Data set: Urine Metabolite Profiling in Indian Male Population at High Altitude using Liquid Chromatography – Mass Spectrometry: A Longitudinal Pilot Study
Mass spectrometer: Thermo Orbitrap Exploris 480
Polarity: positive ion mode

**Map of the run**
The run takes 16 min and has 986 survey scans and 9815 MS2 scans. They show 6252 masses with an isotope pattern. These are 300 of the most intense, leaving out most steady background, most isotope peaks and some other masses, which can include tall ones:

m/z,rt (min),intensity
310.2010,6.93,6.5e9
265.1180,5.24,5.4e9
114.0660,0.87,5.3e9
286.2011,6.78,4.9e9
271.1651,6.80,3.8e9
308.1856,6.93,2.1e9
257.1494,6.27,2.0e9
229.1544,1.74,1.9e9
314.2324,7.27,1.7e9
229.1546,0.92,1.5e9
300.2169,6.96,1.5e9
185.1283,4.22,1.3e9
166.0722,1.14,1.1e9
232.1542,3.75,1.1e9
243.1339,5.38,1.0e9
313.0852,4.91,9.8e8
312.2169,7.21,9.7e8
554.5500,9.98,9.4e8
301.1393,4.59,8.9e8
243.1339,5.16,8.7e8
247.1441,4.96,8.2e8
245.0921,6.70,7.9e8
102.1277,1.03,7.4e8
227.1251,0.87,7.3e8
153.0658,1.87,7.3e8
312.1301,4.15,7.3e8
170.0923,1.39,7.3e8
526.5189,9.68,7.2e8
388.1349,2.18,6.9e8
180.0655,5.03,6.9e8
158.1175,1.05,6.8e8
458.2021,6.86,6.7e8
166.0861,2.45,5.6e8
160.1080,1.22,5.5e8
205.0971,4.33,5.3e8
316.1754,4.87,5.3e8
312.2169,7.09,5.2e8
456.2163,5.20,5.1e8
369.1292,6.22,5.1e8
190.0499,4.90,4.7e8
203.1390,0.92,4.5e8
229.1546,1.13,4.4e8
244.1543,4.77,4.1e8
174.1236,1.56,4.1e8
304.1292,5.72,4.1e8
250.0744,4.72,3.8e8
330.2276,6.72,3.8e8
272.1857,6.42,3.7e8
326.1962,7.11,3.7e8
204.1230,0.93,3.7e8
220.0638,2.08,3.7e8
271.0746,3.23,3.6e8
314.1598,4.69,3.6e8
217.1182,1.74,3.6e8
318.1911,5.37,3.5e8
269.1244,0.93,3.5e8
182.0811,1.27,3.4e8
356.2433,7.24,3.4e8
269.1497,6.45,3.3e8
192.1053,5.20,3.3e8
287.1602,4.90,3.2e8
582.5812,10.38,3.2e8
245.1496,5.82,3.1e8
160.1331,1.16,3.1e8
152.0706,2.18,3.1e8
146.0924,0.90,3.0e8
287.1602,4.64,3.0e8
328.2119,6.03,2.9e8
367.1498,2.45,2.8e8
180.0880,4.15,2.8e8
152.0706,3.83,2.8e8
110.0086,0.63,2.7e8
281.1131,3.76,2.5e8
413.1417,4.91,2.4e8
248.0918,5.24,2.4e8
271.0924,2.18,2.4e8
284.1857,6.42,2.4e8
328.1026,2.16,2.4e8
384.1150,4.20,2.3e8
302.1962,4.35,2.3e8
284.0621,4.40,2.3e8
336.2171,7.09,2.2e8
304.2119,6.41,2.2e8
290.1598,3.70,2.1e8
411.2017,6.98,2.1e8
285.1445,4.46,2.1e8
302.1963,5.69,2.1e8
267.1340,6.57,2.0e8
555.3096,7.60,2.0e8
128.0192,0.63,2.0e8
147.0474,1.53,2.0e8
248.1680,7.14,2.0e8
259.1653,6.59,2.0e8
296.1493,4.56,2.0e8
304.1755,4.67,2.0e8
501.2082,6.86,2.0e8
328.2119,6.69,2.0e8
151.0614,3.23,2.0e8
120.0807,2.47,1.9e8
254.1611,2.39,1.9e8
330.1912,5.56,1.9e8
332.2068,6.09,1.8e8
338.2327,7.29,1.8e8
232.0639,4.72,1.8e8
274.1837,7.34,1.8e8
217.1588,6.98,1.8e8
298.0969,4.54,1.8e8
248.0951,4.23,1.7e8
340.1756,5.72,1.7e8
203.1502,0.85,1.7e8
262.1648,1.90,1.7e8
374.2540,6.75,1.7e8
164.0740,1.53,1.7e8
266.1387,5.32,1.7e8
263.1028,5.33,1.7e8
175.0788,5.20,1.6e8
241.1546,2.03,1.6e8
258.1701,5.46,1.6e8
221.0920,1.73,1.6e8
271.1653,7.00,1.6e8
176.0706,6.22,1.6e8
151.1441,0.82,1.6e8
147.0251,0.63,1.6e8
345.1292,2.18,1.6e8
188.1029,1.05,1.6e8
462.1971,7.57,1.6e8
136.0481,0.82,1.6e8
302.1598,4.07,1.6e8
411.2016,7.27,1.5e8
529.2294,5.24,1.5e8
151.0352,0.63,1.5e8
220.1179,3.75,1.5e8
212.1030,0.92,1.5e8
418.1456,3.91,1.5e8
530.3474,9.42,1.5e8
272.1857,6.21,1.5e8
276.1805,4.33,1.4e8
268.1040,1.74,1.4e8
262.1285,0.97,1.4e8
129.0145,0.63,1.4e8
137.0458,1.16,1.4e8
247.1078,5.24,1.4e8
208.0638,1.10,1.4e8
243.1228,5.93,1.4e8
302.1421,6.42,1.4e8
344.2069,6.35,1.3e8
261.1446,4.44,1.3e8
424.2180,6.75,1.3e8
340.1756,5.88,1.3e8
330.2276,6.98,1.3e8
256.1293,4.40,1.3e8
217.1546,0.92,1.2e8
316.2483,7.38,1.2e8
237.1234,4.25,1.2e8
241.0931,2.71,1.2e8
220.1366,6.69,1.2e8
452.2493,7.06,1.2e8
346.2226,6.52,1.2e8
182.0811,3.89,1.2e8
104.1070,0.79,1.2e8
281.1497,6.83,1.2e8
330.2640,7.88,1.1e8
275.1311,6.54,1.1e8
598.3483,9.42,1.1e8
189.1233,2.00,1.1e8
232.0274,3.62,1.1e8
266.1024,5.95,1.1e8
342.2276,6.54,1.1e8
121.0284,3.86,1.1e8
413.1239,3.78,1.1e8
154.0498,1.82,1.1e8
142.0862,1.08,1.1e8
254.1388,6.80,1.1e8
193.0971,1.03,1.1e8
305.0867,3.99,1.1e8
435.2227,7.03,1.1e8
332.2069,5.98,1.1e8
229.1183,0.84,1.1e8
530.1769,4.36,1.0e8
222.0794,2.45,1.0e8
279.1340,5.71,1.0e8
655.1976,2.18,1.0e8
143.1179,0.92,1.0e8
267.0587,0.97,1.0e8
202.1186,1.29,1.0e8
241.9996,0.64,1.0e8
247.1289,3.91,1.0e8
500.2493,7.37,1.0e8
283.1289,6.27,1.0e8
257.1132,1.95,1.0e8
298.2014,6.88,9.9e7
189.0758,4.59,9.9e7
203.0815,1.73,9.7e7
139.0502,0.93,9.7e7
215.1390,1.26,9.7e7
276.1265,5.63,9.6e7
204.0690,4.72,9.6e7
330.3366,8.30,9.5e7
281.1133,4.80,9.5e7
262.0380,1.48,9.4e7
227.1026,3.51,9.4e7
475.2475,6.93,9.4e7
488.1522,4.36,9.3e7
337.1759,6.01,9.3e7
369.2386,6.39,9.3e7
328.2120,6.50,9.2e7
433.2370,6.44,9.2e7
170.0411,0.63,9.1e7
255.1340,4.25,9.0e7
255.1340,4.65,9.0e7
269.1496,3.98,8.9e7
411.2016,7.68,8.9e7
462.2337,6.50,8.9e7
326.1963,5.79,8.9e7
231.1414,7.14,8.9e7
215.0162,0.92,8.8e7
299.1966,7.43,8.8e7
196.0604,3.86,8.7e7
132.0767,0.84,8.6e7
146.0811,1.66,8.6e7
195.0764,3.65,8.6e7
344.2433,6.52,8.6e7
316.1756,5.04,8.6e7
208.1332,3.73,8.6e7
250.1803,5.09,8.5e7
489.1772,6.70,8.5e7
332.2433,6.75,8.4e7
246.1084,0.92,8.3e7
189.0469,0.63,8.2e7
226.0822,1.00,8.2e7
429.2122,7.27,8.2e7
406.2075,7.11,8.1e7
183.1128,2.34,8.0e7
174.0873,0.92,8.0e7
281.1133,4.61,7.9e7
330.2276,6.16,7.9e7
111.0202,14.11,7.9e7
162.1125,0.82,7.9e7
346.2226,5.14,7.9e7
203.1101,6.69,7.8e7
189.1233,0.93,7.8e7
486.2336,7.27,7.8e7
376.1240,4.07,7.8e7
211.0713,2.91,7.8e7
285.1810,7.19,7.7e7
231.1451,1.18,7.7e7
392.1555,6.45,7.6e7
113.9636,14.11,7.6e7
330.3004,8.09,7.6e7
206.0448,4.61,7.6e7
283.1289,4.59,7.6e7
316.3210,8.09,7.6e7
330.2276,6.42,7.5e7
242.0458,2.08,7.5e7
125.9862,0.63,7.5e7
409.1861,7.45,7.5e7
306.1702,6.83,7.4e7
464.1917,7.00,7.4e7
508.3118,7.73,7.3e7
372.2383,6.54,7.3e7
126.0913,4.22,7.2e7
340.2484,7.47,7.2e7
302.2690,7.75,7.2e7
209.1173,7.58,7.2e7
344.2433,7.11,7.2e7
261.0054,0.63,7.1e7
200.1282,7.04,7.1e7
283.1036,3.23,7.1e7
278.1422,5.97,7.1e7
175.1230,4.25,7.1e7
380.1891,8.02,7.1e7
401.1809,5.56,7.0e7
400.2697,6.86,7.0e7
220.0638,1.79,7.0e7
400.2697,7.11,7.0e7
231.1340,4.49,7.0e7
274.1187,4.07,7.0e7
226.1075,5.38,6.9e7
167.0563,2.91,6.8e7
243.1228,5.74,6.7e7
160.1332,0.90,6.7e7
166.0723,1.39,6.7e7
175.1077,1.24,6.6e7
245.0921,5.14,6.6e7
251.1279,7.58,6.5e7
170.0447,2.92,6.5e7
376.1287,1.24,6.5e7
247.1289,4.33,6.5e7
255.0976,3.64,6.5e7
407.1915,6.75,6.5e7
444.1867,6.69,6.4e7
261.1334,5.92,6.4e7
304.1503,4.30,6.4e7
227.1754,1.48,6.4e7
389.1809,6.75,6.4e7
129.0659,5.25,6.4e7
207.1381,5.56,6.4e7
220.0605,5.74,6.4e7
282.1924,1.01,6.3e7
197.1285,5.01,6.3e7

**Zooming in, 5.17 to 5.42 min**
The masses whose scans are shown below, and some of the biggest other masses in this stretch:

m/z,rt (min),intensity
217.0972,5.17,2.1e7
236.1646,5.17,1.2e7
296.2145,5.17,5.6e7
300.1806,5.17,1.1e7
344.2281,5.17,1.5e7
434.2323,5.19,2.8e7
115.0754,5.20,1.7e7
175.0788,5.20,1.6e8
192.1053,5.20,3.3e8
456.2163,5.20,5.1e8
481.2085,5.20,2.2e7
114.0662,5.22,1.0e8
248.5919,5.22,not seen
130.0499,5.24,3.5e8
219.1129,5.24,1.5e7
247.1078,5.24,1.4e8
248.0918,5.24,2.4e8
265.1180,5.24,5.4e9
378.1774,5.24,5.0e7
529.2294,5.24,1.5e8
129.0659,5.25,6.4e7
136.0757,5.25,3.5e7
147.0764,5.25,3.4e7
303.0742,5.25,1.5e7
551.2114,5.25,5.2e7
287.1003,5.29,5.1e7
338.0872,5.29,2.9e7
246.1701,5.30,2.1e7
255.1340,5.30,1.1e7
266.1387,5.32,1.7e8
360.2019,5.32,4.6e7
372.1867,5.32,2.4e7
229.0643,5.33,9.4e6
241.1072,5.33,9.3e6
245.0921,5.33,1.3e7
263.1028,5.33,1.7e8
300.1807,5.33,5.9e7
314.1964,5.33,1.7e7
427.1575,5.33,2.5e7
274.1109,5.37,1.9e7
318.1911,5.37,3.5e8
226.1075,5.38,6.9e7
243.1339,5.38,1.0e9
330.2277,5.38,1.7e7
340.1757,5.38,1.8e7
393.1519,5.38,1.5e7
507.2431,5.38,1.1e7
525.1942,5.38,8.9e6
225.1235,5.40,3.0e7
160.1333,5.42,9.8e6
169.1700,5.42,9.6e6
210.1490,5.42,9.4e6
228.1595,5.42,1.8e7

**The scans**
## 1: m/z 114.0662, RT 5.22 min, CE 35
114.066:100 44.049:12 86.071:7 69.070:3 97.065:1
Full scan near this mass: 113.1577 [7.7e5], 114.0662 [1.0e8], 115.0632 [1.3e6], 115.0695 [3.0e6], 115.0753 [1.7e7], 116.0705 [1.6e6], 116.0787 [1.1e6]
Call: [M+H]+ of C4H7N3O, probably Creatinine, CN1CC(=O)NC1=N.
Possible structures for C4H7N3O [M+H]+ (probability):
- 79% Creatinine, CN1CC(=O)NC1=N
- 21% not listed
Peak assignments:
- 114.066 = C4H8N3O+ precursor
- 86.071 = C3H8N3+
- 44.049 = C2H6N+

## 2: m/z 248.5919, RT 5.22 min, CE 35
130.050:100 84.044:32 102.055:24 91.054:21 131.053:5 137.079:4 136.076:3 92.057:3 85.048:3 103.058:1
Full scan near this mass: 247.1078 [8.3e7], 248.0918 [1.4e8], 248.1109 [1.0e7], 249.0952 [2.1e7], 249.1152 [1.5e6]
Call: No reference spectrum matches. No confident formula.

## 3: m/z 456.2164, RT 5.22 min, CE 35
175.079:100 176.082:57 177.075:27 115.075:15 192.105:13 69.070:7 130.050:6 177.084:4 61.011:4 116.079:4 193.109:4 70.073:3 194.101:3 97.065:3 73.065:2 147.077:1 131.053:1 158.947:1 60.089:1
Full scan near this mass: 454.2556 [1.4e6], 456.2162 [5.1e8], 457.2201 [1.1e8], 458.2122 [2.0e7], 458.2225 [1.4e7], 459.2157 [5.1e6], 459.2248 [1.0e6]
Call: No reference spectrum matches. Candidate ion formulas, none certain: C21H34N3O6S+ 0.71. If right, neutral C21H33N3O6S, [M+H]+. Assuming C21H34N3O6S+: fragment formulas: 192.105 C8H18NO2S+, 176.082 C9H10N3O+, 175.079 C8H15O2S+, 130.050 C5H8NO3+, 115.075 C6H11O2+, 69.070 C5H9+, 61.011 C2H5S+.

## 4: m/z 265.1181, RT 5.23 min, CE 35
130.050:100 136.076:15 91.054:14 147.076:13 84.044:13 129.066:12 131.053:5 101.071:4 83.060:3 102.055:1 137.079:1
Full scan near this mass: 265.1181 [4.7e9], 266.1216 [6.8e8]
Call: Level 2: Phenylacetylglutamine | C13H16N2O4 | [M+H]+ | NC(=O)CCC(NC(=O)Cc1ccccc1)C(=O)O Isomers are not excluded. (Organic acids and derivatives > Carboxylic acids and derivatives).
Peak assignments:
- 147.076 = C5H11N2O3+
- 136.076 = C8H10NO+
- 130.050 = C5H8NO3+
- 129.066 = C5H9N2O2+
- 102.055 = C4H8NO2+
- 101.071 = C4H9N2O+
- 91.054 = C7H7+ benzyl/tropylium
- 84.044 = C4H6NO+
- 83.060 = C4H7N2+

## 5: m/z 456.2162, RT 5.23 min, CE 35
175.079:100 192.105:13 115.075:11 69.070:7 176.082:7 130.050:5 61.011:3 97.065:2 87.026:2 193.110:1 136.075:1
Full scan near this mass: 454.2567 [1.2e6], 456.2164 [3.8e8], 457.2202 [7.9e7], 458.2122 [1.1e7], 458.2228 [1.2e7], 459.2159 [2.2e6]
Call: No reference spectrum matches. Candidate ion formulas, none certain: C21H34N3O6S+ 0.80. If right, neutral C21H33N3O6S, [M+H]+. Assuming C21H34N3O6S+: assigned ions: 192.105 C8H18NO2S+, 175.079 C8H15O2S+, 130.050 C5H8NO3+, 115.075 C6H11O2+, 69.070 C5H9+.

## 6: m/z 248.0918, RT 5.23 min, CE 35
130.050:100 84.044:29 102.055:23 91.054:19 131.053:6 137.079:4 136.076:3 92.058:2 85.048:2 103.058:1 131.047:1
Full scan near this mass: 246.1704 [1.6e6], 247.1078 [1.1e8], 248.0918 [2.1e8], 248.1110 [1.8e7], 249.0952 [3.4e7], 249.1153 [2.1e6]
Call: Tentatively N-Phenylacetylglutamic acid, O=C(O)CCC(NC(=O)Cc1ccccc1)C(=O)O or a related isomer (C13H15NO5, [M+H-H2O]+). Likely class: Carboxylic acids and derivatives.
Possible structures for C13H15NO5 [M+H-H2O]+ (probability):
- 44% N-Phenylacetylglutamic acid, O=C(O)CCC(NC(=O)Cc1ccccc1)C(=O)O
- 56% not listed
Peak assignments:
- 130.050 = C5H8NO3+
- 102.055 = C4H8NO2+
- 91.054 = C7H7+
- 84.044 = C4H6NO+

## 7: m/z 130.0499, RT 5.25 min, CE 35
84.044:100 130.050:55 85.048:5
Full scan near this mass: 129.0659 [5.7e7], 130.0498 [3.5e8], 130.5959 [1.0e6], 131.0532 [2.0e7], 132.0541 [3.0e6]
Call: Appears at about the same time as scan 4, which has this ion among its fragments, so it may be a piece broken off in the ion source. From this scan alone: The ion is C5H8NO3+. Possibly formed in the source.
Peak assignments:
- 130.050 = C5H8NO3+ precursor
- 84.044 = C4H6NO+

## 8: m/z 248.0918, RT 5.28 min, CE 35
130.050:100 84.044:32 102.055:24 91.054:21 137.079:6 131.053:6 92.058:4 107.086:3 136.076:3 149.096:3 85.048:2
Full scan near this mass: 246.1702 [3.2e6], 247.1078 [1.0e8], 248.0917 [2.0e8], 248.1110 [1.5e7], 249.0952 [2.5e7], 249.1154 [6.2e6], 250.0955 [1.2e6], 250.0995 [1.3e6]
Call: The ion is C13H14NO4+. Likely class: Carboxylic acids and derivatives.
Peak assignments:
- 130.050 = C5H8NO3+
- 102.055 = C4H8NO2+
- 91.054 = C7H7+
- 84.044 = C4H6NO+

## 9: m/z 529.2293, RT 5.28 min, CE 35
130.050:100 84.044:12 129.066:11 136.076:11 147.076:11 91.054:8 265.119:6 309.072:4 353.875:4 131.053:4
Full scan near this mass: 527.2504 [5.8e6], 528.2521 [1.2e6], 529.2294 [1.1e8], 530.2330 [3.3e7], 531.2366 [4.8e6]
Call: Elutes with scan 4, and the two masses fit one molecule, C13H16N2O4, as [M+H]+ there and [2M+H]+ here. So this ion is probably C26H33N4O8+.
Peak assignments:
- 309.072 = C13H13N2O7+
- 265.119 = C13H17N2O4+
- 147.076 = C5H11N2O3+
- 136.076 = C8H10NO+
- 130.050 = C5H8NO3+
- 129.066 = C5H9N2O2+
- 91.054 = C7H7+
- 84.044 = C4H6NO+

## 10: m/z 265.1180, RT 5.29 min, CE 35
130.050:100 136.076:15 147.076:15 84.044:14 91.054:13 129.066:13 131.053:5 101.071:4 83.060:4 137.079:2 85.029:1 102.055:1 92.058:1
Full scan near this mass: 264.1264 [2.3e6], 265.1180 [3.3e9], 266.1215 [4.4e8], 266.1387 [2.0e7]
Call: Phenylacetylglutamine, C13H16N2O4, [M+H]+, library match (level 2). SMILES NC(=O)CCC(NC(=O)Cc1ccccc1)C(=O)O Isomers are not excluded.
Peak assignments:
- 147.076 = C5H11N2O3+
- 136.076 = C8H10NO+
- 130.050 = C5H8NO3+
- 129.066 = C5H9N2O2+
- 102.055 = C4H8NO2+
- 101.071 = C4H9N2O+
- 91.054 = C7H7+ benzyl/tropylium
- 84.044 = C4H6NO+
- 83.060 = C4H7N2+

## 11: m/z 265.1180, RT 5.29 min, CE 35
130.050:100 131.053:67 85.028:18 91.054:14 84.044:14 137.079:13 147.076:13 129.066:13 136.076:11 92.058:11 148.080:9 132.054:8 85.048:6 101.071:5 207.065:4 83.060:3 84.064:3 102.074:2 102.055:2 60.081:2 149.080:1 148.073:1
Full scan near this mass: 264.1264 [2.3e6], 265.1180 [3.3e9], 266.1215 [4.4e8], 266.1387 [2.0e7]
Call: [M+H]+ of C13H16N2O4: Phenylacetylglutamine, NC(=O)CCC(NC(=O)Cc1ccccc1)C(=O)O. Likely class: Carboxylic acids and derivatives.
Possible structures for C13H16N2O4 [M+H]+ (probability):
- 99% Phenylacetylglutamine, NC(=O)CCC(NC(=O)Cc1ccccc1)C(=O)O
- 1% not listed
Peak assignments:
- 147.076 = C5H11N2O3+
- 136.076 = C8H10NO+
- 130.050 = C5H8NO3+
- 129.066 = C5H9N2O2+
- 101.071 = C4H9N2O+
- 91.054 = C7H7+ benzyl/tropylium
- 85.028 = C4H5O2+
- 84.044 = C4H6NO+

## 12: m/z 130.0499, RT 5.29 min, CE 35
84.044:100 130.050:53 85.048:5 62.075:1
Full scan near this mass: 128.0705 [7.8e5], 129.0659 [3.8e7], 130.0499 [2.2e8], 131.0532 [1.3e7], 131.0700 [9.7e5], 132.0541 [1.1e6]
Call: Appears at about the same time as scan 4, whose fragments include this mass, so it may be a piece broken off in the ion source. Without that clue: The ion is C5H8NO3+. Possibly formed in the source.
Peak assignments:
- 130.050 = C5H8NO3+ precursor
- 84.044 = C4H6NO+

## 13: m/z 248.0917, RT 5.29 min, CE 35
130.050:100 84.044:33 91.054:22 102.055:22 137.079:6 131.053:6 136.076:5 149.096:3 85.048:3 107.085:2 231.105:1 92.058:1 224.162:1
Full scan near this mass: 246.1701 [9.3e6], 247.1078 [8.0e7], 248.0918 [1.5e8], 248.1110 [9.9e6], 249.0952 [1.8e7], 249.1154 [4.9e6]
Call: The ion is C13H14NO4+. Likely class: Carboxylic acids and derivatives.
Peak assignments:
- 136.076 = C8H10NO+
- 130.050 = C5H8NO3+
- 102.055 = C4H8NO2+
- 91.054 = C7H7+
- 84.044 = C4H6NO+

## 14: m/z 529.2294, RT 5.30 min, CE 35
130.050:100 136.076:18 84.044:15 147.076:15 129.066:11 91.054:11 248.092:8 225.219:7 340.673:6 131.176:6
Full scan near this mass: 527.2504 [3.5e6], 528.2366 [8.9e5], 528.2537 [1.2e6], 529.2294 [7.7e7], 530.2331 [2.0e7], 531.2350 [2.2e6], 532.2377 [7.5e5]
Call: Elutes with scan 4, and together they fit one molecule, C13H16N2O4, as [M+H]+ there and [2M+H]+ here. The ion is then C26H33N4O8+.
Peak assignments:
- 248.092 = C13H14NO4+
- 147.076 = C5H11N2O3+
- 136.076 = C8H10NO+
- 130.050 = C5H8NO3+
- 129.066 = C5H9N2O2+
- 91.054 = C7H7+
- 84.044 = C4H6NO+

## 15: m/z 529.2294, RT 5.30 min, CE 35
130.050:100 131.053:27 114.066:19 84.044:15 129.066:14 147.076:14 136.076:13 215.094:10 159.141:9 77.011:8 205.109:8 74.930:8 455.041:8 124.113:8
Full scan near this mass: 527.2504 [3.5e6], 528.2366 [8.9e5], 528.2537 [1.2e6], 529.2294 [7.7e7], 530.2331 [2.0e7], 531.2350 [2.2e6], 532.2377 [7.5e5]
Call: Appears at about the same time as scan 4, and the two masses fit one molecule, C13H16N2O4, as [M+H]+ there and [2M+H]+ here. The ion is then C26H33N4O8+.
Peak assignments:
- 147.076 = C5H11N2O3+
- 136.076 = C8H10NO+
- 130.050 = C5H8NO3+
- 129.066 = C5H9N2O2+
- 124.113 = C8H14N+
- 114.066 = C4H8N3O+
- 84.044 = C4H6NO+

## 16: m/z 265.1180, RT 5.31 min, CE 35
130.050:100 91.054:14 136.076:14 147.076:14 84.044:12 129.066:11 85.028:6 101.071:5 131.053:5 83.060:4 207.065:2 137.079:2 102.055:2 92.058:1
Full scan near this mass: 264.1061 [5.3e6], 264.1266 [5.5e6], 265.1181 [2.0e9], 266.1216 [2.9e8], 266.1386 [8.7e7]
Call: [M+H]+, C13H16N2O4, NC(=O)CCC(NC(=O)Cc1ccccc1)C(=O)O, Phenylacetylglutamine [level 2].
Peak assignments:
- 147.076 = C5H11N2O3+
- 136.076 = C8H10NO+
- 130.050 = C5H8NO3+
- 129.066 = C5H9N2O2+
- 102.055 = C4H8NO2+
- 101.071 = C4H9N2O+
- 91.054 = C7H7+ benzyl/tropylium
- 84.044 = C4H6NO+
- 83.060 = C4H7N2+

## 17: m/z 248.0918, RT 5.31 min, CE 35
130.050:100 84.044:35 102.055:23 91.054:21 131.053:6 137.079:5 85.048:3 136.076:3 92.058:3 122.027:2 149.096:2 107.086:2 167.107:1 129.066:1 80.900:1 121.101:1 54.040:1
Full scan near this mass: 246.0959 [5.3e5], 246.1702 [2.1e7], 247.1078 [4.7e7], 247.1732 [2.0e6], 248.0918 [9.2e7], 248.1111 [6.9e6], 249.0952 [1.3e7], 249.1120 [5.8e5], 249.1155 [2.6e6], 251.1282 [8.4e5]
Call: The ion is C13H14NO4+. Likely class: Carboxylic acids and derivatives.
Peak assignments:
- 130.050 = C5H8NO3+
- 102.055 = C4H8NO2+
- 91.054 = C7H7+
- 84.044 = C4H6NO+

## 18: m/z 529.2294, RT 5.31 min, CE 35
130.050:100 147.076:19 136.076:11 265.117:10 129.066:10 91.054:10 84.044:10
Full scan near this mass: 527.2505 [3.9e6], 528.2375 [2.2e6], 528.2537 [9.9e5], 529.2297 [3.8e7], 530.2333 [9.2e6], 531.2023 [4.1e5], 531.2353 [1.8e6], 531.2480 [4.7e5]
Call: Appears at about the same time as scan 4, and together they fit one molecule, C13H16N2O4, as [M+H]+ there and [2M+H]+ here. That would make the ion C26H33N4O8+.
Peak assignments:
- 147.076 = C5H11N2O3+
- 136.076 = C8H10NO+
- 130.050 = C5H8NO3+
- 129.066 = C5H9N2O2+
- 91.054 = C7H7+
- 84.044 = C4H6NO+

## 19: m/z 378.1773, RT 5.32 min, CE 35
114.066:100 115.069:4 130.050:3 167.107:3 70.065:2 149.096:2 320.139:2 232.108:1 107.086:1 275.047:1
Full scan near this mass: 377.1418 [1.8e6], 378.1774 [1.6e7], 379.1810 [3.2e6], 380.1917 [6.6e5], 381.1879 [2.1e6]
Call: C17H24N5O5+ fits the precursor's mass; [M+H]+ of C17H23N5O5. Structure not assigned.
Peak assignments:
- 114.066 = C4H8N3O+

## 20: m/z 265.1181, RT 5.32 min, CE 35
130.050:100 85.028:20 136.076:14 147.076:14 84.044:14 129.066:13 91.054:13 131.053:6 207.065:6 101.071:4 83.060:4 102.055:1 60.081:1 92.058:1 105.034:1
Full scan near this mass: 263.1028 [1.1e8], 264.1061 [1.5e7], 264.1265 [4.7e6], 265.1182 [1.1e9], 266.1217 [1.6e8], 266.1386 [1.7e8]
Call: Phenylacetylglutamine, C13H16N2O4, [M+H]+, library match (level 2). SMILES N(C(=O)Cc1ccccc1)C(CCC(N)=O)C(=O)O. Belongs to Organic acids and derivatives / Carboxylic acids and derivatives.
Peak assignments:
- 147.076 = C5H11N2O3+
- 136.076 = C8H10NO+
- 130.050 = C5H8NO3+
- 129.066 = C5H9N2O2+
- 102.055 = C4H8NO2+
- 101.071 = C4H9N2O+
- 91.054 = C7H7+ benzyl/tropylium
- 84.044 = C4H6NO+
- 83.060 = C4H7N2+

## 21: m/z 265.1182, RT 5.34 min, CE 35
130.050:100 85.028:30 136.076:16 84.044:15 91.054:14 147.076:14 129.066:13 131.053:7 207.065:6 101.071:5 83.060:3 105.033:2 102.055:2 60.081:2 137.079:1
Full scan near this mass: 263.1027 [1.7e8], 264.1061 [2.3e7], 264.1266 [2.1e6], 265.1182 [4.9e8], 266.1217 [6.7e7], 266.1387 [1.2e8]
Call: Putatively Phenylacetylglutamine (C13H16N2O4, [M+H]+): NC(=O)CCC(NC(=O)Cc1ccccc1)C(=O)O. (Carboxylic acids and derivatives).
Peak assignments:
- 147.076 = C5H11N2O3+
- 136.076 = C8H10NO+
- 130.050 = C5H8NO3+
- 129.066 = C5H9N2O2+
- 102.055 = C4H8NO2+
- 101.071 = C4H9N2O+
- 91.054 = C7H7+ benzyl/tropylium
- 84.044 = C4H6NO+
- 83.060 = C4H7N2+

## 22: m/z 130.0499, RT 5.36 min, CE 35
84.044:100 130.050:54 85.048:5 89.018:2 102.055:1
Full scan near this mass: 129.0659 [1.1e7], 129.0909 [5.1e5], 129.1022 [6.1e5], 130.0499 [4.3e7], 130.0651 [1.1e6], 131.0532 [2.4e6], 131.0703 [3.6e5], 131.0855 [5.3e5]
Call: Elutes with scan 4, whose fragments include this mass, so it may be a piece broken off in the ion source. Without that clue: The ion is C5H8NO3+. Likely class: Carboxylic acids and derivatives. Possibly formed in the source.
Peak assignments:
- 130.050 = C5H8NO3+ precursor
- 84.044 = C4H6NO+

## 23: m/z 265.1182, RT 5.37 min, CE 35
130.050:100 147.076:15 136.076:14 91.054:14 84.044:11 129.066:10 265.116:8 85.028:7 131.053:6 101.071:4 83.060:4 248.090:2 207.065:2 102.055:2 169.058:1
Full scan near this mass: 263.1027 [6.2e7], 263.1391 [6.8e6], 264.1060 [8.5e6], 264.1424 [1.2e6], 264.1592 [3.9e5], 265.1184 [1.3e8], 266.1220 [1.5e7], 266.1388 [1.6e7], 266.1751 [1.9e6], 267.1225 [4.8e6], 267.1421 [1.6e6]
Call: [M+H]+ of C13H16N2O4: Phenylacetylglutamine, NC(=O)CCC(NC(=O)Cc1ccccc1)C(=O)O. Likely class: Carboxylic acids and derivatives.
Possible structures for C13H16N2O4 [M+H]+ (probability):
- 96% Phenylacetylglutamine, NC(=O)CCC(NC(=O)Cc1ccccc1)C(=O)O
- 4% not listed
Peak assignments:
- 265.116 = C13H17N2O4+ precursor
- 147.076 = C5H11N2O3+
- 136.076 = C8H10NO+
- 130.050 = C5H8NO3+
- 129.066 = C5H9N2O2+
- 101.071 = C4H9N2O+
- 91.054 = C7H7+ benzyl/tropylium
- 85.028 = C4H5O2+
- 84.044 = C4H6NO+
- 83.060 = C4H7N2+

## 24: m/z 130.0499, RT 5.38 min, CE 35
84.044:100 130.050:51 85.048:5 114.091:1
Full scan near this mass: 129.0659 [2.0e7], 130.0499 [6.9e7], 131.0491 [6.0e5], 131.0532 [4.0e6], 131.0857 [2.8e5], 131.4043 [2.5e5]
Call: Elutes with scan 4, which has this ion among its fragments, so it may be a piece broken off in the ion source. From this scan alone: The ion is C5H8NO3+. Possibly formed in the source.
Peak assignments:
- 130.050 = C5H8NO3+ precursor
- 84.044 = C4H6NO+

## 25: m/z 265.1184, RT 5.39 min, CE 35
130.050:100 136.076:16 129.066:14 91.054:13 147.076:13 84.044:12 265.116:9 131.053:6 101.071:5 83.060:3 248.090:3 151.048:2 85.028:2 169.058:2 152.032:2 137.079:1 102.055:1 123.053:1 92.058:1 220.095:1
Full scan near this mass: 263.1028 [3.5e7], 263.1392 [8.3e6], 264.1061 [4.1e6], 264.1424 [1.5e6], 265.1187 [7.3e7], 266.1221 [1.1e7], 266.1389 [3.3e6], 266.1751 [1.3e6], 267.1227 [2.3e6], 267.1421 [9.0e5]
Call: [M+H]+ of C13H16N2O4: Phenylacetylglutamine, NC(=O)CCC(NC(=O)Cc1ccccc1)C(=O)O.
Possible structures for C13H16N2O4 [M+H]+ (probability):
- 96% Phenylacetylglutamine, NC(=O)CCC(NC(=O)Cc1ccccc1)C(=O)O
- 4% not listed
Peak assignments:
- 265.116 = C13H17N2O4+ precursor
- 147.076 = C5H11N2O3+
- 136.076 = C8H10NO+
- 130.050 = C5H8NO3+
- 129.066 = C5H9N2O2+
- 101.071 = C4H9N2O+
- 91.054 = C7H7+ benzyl/tropylium
- 84.044 = C4H6NO+

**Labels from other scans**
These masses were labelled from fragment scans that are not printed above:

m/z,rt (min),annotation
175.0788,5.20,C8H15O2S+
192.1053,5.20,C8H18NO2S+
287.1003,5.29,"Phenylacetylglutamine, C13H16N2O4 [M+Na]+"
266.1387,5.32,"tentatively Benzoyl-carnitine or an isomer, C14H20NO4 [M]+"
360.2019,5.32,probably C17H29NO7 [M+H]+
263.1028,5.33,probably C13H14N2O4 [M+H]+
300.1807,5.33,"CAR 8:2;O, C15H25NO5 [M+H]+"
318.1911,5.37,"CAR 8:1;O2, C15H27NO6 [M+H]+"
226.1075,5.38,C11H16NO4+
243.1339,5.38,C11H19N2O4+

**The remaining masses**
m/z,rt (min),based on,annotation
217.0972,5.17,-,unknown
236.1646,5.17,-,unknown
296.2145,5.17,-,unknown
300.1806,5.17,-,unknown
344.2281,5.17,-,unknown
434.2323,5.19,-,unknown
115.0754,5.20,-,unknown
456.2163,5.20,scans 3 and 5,unknown
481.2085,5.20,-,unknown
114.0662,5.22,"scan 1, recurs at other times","likely Creatinine, C4H7N3O [M+H]+ (perhaps background, or a peak's tail)"
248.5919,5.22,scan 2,unknown
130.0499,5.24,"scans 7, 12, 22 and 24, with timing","C5H8NO3+, probably an in-source fragment of the molecule that gives 265.1180 (putatively Phenylacetylglutamine)"
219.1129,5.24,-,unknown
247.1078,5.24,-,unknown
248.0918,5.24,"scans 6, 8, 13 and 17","tentatively N-Phenylacetylglutamic acid or an isomer, C13H15NO5 [M+H-H2O]+"
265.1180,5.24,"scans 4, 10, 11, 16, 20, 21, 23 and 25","putatively Phenylacetylglutamine, C13H16N2O4 [M+H]+"
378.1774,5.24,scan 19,probably C17H23N5O5 [M+H]+
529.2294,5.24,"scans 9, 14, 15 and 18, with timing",probably [2M+H]+ of the molecule that gives 265.1180 (putatively Phenylacetylglutamine)
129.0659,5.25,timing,probably an in-source fragment of the molecule that gives 265.1180 (putatively Phenylacetylglutamine)
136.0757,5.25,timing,probably an in-source fragment of the molecule that gives 265.1180 (putatively Phenylacetylglutamine)
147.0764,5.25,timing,probably an in-source fragment of the molecule that gives 265.1180 (putatively Phenylacetylglutamine)
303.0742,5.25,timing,probably [M+K]+ of the molecule that gives 265.1180 (putatively Phenylacetylglutamine)
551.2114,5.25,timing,probably [2M+Na]+ of the molecule that gives 265.1180 (putatively Phenylacetylglutamine)
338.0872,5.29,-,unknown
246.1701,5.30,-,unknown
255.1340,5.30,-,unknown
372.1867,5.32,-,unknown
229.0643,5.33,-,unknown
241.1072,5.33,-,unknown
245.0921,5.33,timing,probably [M+H-H2O]+ of the molecule that gives 263.1028 (C13H14N2O4)
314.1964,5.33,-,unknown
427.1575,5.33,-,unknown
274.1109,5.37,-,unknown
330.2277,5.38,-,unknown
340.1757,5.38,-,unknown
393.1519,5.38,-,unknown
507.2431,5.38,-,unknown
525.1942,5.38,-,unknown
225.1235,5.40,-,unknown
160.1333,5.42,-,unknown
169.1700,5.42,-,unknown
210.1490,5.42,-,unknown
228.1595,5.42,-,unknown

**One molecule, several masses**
- At 5.24 min, 8 masses probably come from one molecule, putatively Phenylacetylglutamine (C13H16N2O4): 265.1180 [M+H]+, 303.0742 [M+K]+, 529.2294 [2M+H]+, 551.2114 [2M+Na]+, 129.0659 fragment, 130.0499 fragment, 136.0757 fragment and 147.0764 fragment.
- At 5.33 min, 2 masses probably come from one molecule, C13H14N2O4: 263.1028 [M+H]+ and 245.0921 [M+H-H2O]+.